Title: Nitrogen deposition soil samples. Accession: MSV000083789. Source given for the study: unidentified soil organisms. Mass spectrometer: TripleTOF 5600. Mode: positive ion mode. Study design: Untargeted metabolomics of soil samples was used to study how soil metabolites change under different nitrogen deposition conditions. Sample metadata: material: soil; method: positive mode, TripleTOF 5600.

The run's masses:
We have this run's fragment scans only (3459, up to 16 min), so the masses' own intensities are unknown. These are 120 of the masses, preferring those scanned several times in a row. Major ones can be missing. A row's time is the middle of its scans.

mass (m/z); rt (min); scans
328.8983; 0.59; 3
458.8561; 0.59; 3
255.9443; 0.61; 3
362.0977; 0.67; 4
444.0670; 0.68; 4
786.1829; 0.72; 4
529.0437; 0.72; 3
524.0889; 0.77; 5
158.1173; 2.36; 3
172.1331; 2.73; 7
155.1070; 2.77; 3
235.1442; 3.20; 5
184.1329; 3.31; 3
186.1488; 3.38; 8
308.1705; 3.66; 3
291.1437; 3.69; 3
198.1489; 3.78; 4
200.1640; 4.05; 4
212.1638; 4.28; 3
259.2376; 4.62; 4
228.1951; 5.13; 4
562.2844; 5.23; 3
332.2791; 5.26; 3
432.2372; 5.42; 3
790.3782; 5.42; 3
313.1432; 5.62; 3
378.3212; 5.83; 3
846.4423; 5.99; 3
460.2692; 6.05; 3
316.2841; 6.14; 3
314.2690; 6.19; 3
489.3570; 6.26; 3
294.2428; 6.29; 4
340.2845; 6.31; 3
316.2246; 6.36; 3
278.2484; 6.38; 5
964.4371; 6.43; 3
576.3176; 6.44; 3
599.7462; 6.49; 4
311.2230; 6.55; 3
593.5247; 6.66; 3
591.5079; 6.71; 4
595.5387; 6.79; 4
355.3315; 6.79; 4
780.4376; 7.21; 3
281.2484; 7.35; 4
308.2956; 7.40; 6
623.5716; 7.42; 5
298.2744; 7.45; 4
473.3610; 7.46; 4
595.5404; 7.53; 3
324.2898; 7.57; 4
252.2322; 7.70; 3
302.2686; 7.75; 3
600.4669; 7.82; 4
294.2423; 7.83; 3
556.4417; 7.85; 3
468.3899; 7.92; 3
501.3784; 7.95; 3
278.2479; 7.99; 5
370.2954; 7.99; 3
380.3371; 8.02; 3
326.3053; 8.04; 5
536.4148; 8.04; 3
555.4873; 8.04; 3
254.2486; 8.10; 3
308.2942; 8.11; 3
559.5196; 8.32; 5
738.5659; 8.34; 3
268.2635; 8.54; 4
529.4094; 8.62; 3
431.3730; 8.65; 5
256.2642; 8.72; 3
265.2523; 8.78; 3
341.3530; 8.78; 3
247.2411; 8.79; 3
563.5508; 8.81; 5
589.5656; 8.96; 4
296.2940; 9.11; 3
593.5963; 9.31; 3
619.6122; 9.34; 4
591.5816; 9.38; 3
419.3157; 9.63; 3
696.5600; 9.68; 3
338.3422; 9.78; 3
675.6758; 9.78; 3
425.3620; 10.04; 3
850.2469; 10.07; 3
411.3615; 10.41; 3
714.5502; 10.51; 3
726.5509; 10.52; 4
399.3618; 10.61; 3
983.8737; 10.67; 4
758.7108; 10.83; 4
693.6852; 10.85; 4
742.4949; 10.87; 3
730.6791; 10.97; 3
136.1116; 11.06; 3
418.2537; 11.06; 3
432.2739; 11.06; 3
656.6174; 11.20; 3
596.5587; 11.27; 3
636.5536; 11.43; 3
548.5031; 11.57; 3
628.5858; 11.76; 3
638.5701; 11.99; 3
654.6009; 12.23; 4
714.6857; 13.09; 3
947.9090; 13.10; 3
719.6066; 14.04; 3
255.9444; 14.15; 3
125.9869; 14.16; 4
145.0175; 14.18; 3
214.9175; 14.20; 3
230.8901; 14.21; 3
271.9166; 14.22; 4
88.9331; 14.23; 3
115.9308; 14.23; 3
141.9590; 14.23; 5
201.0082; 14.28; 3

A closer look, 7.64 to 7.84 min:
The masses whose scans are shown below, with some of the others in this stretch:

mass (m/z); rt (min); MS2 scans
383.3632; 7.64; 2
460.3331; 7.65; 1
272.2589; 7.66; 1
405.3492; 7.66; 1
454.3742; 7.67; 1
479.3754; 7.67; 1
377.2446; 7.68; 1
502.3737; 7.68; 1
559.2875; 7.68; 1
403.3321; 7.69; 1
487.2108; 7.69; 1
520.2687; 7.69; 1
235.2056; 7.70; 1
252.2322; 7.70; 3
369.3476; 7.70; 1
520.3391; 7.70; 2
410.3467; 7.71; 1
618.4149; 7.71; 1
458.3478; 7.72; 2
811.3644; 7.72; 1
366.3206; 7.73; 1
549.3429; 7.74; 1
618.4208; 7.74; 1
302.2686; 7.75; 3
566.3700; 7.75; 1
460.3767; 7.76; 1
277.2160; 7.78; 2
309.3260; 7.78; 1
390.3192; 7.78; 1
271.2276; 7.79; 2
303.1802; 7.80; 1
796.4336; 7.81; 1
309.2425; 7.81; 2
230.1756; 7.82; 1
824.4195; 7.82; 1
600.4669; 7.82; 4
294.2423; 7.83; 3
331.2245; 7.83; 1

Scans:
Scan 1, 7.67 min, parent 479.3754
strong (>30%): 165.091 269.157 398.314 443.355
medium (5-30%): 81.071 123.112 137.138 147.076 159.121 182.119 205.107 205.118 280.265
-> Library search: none. No formula scored well. Neutral losses: 2 H2O to 443.355. Low-mass fragments fit 147.076 C5H11N2O3+, 81.071 C6H9+.

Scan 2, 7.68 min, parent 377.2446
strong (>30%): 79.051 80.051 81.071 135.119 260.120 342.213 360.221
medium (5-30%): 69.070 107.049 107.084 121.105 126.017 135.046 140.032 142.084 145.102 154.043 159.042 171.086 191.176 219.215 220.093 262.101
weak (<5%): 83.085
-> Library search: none. No formula scored well. Neutral losses: NH3 to 360.221. Low-mass fragments fit 145.102 C11H13+, 81.071 C6H9+, 80.051 C5H6N+, 69.070 C5H9+.

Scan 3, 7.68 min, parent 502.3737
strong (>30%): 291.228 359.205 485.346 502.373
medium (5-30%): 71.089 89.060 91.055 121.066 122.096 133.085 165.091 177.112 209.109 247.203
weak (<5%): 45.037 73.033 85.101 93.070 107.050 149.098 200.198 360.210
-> C27H52NO7+; most likely C27H48O7 as [M+NH4]+. No structure assigned. Confidence 0.88. Likely class: Benzene and substituted derivatives.
Candidates for C27H48O7 [M+NH4]+, with the chance of each: 13% CCCCCCC(C)(C)c1ccc(OCCOCCOCCOCCOCCOCCO)cc1; 12% CCCCCCCCCc1ccc(OCCOCCOCCOCCOCCOCCO)cc1; 75% none of these

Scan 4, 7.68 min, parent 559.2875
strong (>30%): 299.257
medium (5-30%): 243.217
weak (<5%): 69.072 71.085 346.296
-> Probably LPI 15:0, C24H47O12P, as [M+H]+. Confidence 0.81.

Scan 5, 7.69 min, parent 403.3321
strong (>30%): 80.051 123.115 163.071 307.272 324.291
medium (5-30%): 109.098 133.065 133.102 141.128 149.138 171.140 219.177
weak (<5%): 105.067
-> Tentative composition C25H43N2O2+. Confidence 0.79.

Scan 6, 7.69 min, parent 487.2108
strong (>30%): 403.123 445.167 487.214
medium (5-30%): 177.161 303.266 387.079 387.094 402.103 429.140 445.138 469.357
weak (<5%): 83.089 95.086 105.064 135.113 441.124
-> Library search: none. Tentative formulas, best first: C21H36NaO11+, score 0.19. Neutral losses: C3H6 to 445.167.

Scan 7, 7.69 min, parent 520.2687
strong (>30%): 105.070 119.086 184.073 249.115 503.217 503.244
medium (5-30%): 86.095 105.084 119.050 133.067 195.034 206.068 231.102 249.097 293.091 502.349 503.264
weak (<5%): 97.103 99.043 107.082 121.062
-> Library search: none. No formula scored well. Neutral losses: NH3 to 503.244. Low-mass fragments fit 119.086 C9H11+, 105.070 C8H9+.

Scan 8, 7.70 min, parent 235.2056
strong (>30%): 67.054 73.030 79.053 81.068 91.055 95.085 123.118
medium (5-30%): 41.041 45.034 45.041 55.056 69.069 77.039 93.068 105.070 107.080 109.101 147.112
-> Tentative composition C16H27O+. Confidence 0.58.

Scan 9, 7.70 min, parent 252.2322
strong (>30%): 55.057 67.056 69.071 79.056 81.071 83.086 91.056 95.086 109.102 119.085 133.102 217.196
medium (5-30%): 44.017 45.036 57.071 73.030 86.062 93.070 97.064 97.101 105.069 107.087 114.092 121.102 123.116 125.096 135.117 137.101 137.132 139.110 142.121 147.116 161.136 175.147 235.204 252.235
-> A weak lead: FA 16:2 amide, C16H29NO, [M+H]+. Confidence 0.53.

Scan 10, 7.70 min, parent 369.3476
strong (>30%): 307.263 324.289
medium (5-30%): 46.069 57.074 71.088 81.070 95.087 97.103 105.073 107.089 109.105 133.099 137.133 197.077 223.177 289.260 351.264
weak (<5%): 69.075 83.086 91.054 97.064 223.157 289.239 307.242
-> Tentative composition C22H45N2O2+. A better scan would help confirm this. Some main peaks are unassigned, so the spectrum may be mixed.

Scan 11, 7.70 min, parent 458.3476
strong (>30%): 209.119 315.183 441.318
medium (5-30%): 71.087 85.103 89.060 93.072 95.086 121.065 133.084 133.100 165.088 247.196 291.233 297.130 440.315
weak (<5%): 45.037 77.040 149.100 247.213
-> Composition C25H48NO6+; not identified further. A better scan would help confirm this.

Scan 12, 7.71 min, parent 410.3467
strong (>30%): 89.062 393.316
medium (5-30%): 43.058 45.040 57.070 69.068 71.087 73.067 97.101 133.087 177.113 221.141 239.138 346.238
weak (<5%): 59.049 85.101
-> Composition C21H48NO6+; not identified further. A better scan would help confirm this.

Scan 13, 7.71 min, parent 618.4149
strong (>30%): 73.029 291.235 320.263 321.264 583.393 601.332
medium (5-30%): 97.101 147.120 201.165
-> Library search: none. No formula scored well. Low-mass fragments fit 97.101 C7H13+, 73.029 C3H5O2+.

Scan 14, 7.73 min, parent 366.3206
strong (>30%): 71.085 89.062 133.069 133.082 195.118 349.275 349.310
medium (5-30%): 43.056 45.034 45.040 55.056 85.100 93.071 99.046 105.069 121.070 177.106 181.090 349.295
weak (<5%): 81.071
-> Tentative composition C19H44NO5+. Some main peaks are unassigned, so the spectrum may be mixed.

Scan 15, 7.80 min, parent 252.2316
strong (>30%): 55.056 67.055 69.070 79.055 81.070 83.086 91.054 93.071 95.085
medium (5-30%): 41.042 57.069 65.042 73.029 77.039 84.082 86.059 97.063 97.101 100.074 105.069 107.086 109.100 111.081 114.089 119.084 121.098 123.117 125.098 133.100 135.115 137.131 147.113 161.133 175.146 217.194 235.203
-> Composition C16H30NO+; not identified further. Confidence 1.00. Likely class: Fatty Acyls.

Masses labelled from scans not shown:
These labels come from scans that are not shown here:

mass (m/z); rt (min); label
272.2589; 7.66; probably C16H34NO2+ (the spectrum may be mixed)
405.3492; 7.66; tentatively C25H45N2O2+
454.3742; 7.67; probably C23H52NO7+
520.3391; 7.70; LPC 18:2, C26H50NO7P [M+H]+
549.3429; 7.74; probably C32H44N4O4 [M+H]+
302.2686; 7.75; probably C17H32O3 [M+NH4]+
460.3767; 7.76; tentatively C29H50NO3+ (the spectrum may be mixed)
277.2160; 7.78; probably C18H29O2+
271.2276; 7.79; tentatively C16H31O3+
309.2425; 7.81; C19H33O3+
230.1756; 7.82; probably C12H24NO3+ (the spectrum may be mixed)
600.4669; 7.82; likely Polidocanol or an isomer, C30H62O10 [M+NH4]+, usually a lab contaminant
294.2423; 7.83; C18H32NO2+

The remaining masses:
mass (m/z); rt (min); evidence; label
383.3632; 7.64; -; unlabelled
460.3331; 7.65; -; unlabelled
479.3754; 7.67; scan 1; unlabelled
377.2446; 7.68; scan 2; unlabelled
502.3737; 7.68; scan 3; probably C27H48O7 [M+NH4]+, in a PEG-type series, so probably a contaminant
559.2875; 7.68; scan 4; likely LPI 15:0, C24H47O12P [M+H]+
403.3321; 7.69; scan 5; tentatively C25H43N2O2+
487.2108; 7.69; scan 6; unlabelled
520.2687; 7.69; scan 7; unlabelled
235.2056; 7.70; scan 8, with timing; probably [M+H-NH3]+ of the molecule that gives 252.2322 (tentatively FA 16:2 amide)
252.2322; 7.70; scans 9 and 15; tentatively FA 16:2 amide, C16H29NO [M+H]+
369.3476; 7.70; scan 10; tentatively C22H45N2O2+ (the spectrum may be mixed)
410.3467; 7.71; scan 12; probably C21H48NO6+
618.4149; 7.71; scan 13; unlabelled
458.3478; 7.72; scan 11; probably C25H48NO6+, in a PEG-type series, so probably a contaminant
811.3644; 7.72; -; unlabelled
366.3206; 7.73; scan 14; tentatively C19H44NO5+ (the spectrum may be mixed)
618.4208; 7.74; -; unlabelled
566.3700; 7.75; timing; probably [M+NH4]+ of the molecule that gives 549.3429 (C32H44N4O4)
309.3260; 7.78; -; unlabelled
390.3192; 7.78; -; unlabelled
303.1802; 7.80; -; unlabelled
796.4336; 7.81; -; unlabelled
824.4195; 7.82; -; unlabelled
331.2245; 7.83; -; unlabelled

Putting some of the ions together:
- At 7.70 min, 2 masses probably come from one molecule, tentatively FA 16:2 amide (C16H29NO): 252.2322 [M+H]+ and 235.2056 [M+H-NH3]+.
- At 7.74 min, 2 masses probably come from one molecule, C32H44N4O4: 549.3429 [M+H]+ and 566.3700 [M+NH4]+.